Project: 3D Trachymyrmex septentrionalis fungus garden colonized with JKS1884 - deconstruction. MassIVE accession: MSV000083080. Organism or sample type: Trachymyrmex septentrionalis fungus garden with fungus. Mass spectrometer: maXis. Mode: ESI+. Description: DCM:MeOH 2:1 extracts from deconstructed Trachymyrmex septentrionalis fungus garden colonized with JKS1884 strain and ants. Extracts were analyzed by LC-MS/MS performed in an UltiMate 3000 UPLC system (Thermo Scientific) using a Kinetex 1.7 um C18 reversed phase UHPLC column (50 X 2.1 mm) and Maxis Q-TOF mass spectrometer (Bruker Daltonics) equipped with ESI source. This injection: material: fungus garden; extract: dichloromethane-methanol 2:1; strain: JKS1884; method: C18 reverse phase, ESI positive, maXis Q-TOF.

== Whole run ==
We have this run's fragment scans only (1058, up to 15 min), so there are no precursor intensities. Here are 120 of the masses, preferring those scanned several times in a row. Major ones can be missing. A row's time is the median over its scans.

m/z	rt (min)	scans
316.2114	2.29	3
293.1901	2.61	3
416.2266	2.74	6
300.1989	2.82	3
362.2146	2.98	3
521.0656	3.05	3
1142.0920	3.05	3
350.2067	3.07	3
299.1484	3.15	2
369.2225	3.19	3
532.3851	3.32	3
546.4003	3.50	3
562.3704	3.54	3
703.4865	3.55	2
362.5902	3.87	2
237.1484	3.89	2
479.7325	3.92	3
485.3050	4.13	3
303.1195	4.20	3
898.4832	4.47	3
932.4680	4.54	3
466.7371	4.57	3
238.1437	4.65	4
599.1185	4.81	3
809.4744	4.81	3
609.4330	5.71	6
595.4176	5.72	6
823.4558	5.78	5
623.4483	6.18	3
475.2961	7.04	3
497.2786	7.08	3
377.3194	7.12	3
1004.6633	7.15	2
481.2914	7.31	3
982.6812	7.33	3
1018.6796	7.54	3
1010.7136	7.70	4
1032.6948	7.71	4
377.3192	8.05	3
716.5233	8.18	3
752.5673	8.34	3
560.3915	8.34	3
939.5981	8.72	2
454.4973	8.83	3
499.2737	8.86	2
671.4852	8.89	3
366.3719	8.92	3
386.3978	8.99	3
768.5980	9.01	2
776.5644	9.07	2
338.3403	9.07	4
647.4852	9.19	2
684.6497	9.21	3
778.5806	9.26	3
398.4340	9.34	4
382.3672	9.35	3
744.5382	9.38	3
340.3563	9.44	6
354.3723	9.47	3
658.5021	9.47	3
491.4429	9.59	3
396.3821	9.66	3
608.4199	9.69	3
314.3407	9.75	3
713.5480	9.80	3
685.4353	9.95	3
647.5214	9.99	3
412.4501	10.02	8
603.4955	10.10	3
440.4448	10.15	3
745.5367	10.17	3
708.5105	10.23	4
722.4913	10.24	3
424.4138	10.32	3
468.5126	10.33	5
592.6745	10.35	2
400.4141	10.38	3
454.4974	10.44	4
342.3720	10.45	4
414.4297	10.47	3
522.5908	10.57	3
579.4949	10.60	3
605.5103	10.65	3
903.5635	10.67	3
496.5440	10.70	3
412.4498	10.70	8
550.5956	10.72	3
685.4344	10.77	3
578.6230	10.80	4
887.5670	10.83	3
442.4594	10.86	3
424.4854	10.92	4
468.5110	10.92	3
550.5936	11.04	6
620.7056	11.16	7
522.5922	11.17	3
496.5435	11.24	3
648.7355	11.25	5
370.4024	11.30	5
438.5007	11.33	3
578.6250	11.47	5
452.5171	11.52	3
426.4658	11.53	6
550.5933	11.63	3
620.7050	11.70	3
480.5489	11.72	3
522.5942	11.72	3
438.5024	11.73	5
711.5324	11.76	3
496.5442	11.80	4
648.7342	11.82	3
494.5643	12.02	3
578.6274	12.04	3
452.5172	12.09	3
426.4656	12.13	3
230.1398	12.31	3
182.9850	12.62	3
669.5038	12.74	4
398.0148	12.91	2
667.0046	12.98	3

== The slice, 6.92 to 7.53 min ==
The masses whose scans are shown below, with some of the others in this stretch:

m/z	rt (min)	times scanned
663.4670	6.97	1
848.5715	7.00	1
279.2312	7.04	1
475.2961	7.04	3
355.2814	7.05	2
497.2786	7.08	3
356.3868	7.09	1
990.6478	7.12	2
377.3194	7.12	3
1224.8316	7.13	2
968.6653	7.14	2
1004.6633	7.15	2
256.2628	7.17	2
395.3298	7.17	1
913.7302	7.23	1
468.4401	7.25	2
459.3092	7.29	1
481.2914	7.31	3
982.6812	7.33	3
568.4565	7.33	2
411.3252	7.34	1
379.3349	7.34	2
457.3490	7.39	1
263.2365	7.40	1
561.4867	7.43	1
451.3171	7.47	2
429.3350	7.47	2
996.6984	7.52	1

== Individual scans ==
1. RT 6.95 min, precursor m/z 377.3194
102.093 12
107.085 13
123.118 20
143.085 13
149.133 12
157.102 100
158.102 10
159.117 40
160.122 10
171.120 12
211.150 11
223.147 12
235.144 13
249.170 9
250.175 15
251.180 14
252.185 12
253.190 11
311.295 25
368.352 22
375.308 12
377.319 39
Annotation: Best ion formula, uncertain: C28H41+. A better scan would help confirm this.
Fragment ions:
  143.085 C11H11+
  149.133 C11H17+
  157.102 C12H13+
  159.117 C12H15+
  223.147 C17H19+
  251.180 C19H23+
  377.319 precursor

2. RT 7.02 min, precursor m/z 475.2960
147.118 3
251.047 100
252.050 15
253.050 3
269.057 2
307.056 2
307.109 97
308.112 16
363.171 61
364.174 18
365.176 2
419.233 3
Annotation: Likely formula C28H43O4P ([M+H]+, ion C28H44O4P+). Likely class: Organic phosphoric acids and derivatives.
Fragment ions:
  251.047 C12H12O4P+
  307.109 C16H20O4P+
  363.171 C20H28O4P+

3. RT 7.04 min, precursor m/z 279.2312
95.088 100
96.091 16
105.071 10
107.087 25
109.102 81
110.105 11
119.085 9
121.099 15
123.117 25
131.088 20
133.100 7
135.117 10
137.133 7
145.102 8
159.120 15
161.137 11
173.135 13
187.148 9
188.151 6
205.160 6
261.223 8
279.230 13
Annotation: The ion is C18H31O2+. A better scan would help confirm this. Some main peaks are unassigned, so the spectrum may be mixed.

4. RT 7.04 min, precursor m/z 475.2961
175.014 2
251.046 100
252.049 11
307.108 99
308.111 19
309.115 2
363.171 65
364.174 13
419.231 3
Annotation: Tentatively bis(2,4-ditert-butylphenyl) hydrogen phosphate, CC(C)(C)c1ccc(OP(=O)(O)Oc2ccc(C(C)(C)C)cc2C(C)(C)C)c(C(C)(C)C)c1 (C28H43O4P, [M+H]+). A better scan would help confirm this.
Candidates for C28H43O4P [M+H]+, with the chance of each:
  55% bis(2,4-ditert-butylphenyl) hydrogen phosphate, CC(C)(C)c1ccc(OP(=O)(O)Oc2ccc(C(C)(C)C)cc2C(C)(C)C)c(C(C)(C)C)c1
  45% not listed
Fragment ions:
  251.046 C12H12O4P+
  363.171 C20H28O4P+

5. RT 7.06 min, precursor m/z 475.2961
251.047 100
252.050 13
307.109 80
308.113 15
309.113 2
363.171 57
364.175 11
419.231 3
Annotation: Likely formula C28H43O4P ([M+H]+, ion C28H44O4P+). Likely class: Organic phosphoric acids and derivatives.
Fragment ions:
  251.047 C12H12O4P+
  307.109 C16H20O4P+
  363.171 C20H28O4P+

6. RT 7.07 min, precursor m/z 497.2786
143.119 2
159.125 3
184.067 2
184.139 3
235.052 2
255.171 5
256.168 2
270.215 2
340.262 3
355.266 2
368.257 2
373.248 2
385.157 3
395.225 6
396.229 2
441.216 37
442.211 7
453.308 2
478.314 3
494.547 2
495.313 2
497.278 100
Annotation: Appears at about the same time as scan 4, and together they fit one molecule, C28H43O4P, as [M+H]+ there and [M+Na]+ here. That would make the ion C28H43NaO4P+.
Fragment ions:
  441.216 C24H35NaO4P+ (loss of C4H8)
  497.278 precursor

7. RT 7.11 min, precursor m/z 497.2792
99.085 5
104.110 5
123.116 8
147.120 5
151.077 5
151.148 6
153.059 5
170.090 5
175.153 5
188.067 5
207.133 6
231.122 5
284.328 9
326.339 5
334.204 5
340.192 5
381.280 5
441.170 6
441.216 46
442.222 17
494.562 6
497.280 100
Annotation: Elutes with scan 4, and the two masses fit one molecule, C28H43O4P, as [M+H]+ there and [M+Na]+ here. From this scan alone: Small ions: 151.148 C11H19+.

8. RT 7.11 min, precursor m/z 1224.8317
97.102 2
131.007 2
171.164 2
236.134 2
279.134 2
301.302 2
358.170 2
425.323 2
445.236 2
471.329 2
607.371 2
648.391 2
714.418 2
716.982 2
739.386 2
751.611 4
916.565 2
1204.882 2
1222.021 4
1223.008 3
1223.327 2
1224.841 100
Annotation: Likely formula C62H111N11O12 ([M+Na]+, ion C62H111N11NaO12+). Likely class: Peptidomimetics.
Candidates for C62H111N11O12 [M+Na]+, with the chance of each:
  7% Isocyclosporin A, CC=CCC(C)C1OC(=O)C(C(C)C)N(C)C(=O)C(CC(C)C)N(C)C(=O)C(CC(C)C)N(C)C(=O)C(C)NC(=O)C(C)NC(=O)C(CC(C)C)N(C)C(=O)C(C(C)C)NC(=O)C(CC(C)C)N(C)C(=O)CN(C)C(=O)C(CC)NC(=O)C1NC
  5% CC=CCC(C)C(O)C1C(=O)NC(CC)C(=O)N(C)CC(=O)N(C)C(C(C)CC)C(=O)NC(C(C)C)C(=O)N(C)C(CC(C)C)C(=O)NC(C)C(=O)NC(C)C(=O)N(C)C(CC(C)C)C(=O)N(C)C(CC(C)C)C(=O)N(C)C(C(C)C)C(=O)N1C
  4% CC=CCC(C)C(O)C1C(=O)NC(CC)C(=O)N(C)CC(=O)N(C)C(CCC(C)C)C(=O)NC(C(C)C)C(=O)N(C)C(CC(C)C)C(=O)NC(C)C(=O)NCC(=O)N(C)C(CC(C)C)C(=O)N(C)C(CC(C)C)C(=O)N(C)C(C(C)C)C(=O)N1C
  84% not listed
Fragment ions:
  97.102 C7H13+
  1224.841 precursor

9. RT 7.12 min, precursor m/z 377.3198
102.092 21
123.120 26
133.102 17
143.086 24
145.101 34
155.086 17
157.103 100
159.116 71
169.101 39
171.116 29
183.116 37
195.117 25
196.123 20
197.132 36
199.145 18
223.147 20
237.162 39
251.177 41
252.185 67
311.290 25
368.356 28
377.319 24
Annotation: Best ion formula, uncertain: C28H41+. A better scan would help confirm this.

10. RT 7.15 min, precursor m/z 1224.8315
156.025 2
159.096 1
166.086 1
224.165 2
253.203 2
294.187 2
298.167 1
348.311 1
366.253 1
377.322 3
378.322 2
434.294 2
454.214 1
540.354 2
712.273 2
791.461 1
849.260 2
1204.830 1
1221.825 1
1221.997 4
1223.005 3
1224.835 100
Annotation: Likely formula C62H111N11O12 ([M+Na]+, ion C62H111N11NaO12+). Likely class: Peptidomimetics.
Candidates for C62H111N11O12 [M+Na]+, with the chance of each:
  7% Isocyclosporin A, CC=CCC(C)C1OC(=O)C(C(C)C)N(C)C(=O)C(CC(C)C)N(C)C(=O)C(CC(C)C)N(C)C(=O)C(C)NC(=O)C(C)NC(=O)C(CC(C)C)N(C)C(=O)C(C(C)C)NC(=O)C(CC(C)C)N(C)C(=O)CN(C)C(=O)C(CC)NC(=O)C1NC
  6% CC=CCC(C)C(O)C1C(=O)NC(CC)C(=O)N(C)CC(=O)N(C)C(C(C)CC)C(=O)NC(C(C)C)C(=O)N(C)C(CC(C)C)C(=O)NC(C)C(=O)NC(C)C(=O)N(C)C(CC(C)C)C(=O)N(C)C(CC(C)C)C(=O)N(C)C(C(C)C)C(=O)N1C
  87% not listed
Fragment ions:
  224.165 C13H22NO2+
  253.203 C13H25N4O+
  1224.835 precursor

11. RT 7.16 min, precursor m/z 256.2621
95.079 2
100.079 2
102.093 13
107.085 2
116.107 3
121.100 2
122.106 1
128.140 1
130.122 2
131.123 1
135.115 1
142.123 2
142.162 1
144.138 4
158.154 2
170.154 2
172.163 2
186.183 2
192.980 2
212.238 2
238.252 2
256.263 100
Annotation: Likely formula C16H33NO ([M+H]+, ion C16H34NO+).

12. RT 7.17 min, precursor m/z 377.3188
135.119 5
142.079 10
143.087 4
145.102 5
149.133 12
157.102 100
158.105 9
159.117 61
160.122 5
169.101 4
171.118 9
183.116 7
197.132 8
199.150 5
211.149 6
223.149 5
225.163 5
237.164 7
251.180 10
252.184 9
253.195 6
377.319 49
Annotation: Best ion formula, uncertain: C28H41+.
Fragment ions:
  143.087 C11H11+
  145.102 C11H13+
  149.133 C11H17+
  157.102 C12H13+
  159.117 C12H15+
  169.101 C13H13+
  171.118 C13H15+
  197.132 C15H17+
  211.149 C16H19+
  223.149 C17H19+
  237.164 C18H21+
  251.180 C19H23+
  253.195 C19H25+
  377.319 precursor

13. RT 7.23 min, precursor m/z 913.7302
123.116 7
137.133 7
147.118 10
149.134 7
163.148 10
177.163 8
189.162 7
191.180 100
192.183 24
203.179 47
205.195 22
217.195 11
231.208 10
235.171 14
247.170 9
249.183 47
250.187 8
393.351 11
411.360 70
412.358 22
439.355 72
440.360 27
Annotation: Small ions: 163.148 C12H19+, 137.133 C10H17+.

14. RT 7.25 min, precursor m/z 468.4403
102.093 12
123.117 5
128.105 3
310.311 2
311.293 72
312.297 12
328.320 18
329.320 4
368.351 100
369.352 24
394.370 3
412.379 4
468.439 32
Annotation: The ion is C29H58NO3+.

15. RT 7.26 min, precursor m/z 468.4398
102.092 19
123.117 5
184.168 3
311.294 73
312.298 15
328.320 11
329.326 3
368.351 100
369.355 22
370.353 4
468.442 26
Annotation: [M+H]+ of C29H57NO3; a weak lead is CCCCCCCCCCCCCCCCCC(=O)OCCN1C(C)(C)CC(O)CC1(C)C or something close to it. Likely class: Fatty Acyls.
Fragment ions:
  102.092 C5H12NO+
  123.117 C9H15+
  311.294 C20H39O2+
  328.320 C20H42NO2+
  368.351 C23H46NO2+
  468.442 precursor

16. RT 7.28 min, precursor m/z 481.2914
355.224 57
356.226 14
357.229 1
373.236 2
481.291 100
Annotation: Likely formula C28H42O5 ([M+Na]+, ion C28H42NaO5+).
Fragment ions:
  355.224 C21H32NaO3+
  481.291 precursor

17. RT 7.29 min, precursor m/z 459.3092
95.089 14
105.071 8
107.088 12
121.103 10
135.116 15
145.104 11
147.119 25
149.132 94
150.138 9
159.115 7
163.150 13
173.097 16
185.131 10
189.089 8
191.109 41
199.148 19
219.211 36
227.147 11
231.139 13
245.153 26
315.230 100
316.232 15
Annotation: Appears at about the same time as scan 16, and together they fit one molecule, C28H42O5, as [M+Na]+ there and [M+H]+ here. The ion is then C28H43O5+.

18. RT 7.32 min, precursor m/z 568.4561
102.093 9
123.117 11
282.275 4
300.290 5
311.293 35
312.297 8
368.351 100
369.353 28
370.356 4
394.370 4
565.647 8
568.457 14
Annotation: Best ion formula, uncertain: C33H62NO6+. A better scan would help confirm this.

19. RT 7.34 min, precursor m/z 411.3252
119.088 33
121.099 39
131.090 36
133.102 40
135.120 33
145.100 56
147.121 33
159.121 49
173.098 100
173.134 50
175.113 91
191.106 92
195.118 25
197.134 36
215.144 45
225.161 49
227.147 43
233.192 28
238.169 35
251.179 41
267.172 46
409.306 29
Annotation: Best ion formula, uncertain: C28H43O2+. Some main peaks are unassigned, so the spectrum may be mixed.

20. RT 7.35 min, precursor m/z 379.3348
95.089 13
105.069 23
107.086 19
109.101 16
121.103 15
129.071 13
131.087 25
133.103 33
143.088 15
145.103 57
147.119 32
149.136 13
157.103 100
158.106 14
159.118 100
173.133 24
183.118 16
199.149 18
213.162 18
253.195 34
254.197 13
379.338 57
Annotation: The ion is C28H43+. A better scan would help confirm this.

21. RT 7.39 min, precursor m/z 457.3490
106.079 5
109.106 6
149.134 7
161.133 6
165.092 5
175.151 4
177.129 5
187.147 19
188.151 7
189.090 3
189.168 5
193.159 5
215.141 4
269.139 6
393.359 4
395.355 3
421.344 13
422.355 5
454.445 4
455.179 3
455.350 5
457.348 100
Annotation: Small ions: 161.133 C12H17+.

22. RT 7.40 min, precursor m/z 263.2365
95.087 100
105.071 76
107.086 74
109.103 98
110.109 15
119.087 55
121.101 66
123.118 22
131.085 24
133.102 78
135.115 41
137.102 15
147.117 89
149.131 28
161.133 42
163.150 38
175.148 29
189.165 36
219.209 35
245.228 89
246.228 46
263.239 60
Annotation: The ion is C18H31O+. A better scan would help confirm this.

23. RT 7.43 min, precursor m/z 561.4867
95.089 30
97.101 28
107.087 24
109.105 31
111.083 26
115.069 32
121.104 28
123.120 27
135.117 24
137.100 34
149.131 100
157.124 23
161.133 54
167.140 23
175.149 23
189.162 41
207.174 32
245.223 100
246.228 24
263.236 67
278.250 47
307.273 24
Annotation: Best ion formula, uncertain: C36H65O4+. Some main peaks are unassigned, so the spectrum may be mixed.

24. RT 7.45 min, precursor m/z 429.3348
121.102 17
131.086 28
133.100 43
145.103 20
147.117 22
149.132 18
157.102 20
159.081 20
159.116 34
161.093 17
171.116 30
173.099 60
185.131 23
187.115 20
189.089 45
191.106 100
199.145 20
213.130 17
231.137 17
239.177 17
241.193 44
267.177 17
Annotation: The ion is C28H45O3+. A better scan would help confirm this. Some main peaks are unassigned, so the spectrum may be mixed.

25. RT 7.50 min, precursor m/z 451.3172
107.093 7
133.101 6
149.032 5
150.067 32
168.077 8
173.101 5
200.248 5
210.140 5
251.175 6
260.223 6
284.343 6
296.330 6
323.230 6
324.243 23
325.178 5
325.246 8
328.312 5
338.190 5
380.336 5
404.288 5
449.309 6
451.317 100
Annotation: Best ion formula, uncertain: C28H44NaO3+. A better scan would help confirm this.

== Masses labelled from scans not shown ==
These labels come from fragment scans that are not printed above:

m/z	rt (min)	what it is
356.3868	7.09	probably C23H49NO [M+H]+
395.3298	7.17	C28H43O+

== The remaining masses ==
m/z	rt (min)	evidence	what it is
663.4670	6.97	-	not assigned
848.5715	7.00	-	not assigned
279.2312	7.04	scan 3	probably C18H31O2+ (the spectrum may be mixed)
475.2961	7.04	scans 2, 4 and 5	tentatively bis(2,4-ditert-butylphenyl) hydrogen phosphate, C28H43O4P [M+H]+, usually a lab contaminant
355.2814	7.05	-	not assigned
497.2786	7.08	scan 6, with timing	probably [M+Na]+ of the molecule that gives 475.2961 (C28H43O4P), usually a lab contaminant
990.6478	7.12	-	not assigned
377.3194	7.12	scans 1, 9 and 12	tentatively C28H41+
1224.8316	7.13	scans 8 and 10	probably C62H111N11O12 [M+Na]+
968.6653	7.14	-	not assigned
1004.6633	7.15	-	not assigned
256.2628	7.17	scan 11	probably C16H33NO [M+H]+
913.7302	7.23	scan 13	not assigned
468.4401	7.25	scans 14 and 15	tentatively CCCCCCCCCCCCCCCCCC(=O)OCCN1C(C)(C)CC(O)CC1(C)C or an isomer, C29H57NO3 [M+H]+, usually a lab contaminant
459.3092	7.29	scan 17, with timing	probably [M+H]+ of the molecule that gives 481.2914 (C28H42O5)
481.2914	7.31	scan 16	probably C28H42O5 [M+Na]+
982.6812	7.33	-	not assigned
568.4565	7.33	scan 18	tentatively C33H62NO6+
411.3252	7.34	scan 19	tentatively C28H43O2+ (the spectrum may be mixed)
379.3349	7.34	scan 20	probably C28H43+
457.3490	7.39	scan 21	not assigned
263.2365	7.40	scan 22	probably C18H31O+
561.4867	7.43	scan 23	tentatively C36H65O4+ (the spectrum may be mixed)
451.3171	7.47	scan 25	tentatively C28H44NaO3+
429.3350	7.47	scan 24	probably C28H45O3+ (the spectrum may be mixed)
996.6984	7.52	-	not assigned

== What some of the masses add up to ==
- At 7.04 min, 2 masses probably come from one molecule, tentatively bis(2,4-ditert-butylphenyl) hydrogen phosphate (C28H43O4P), usually a lab contaminant: 475.2961 [M+H]+ and 497.2786 [M+Na]+.
- At 7.31 min, 2 masses probably come from one molecule, C28H42O5: 481.2914 [M+Na]+ and 459.3092 [M+H]+.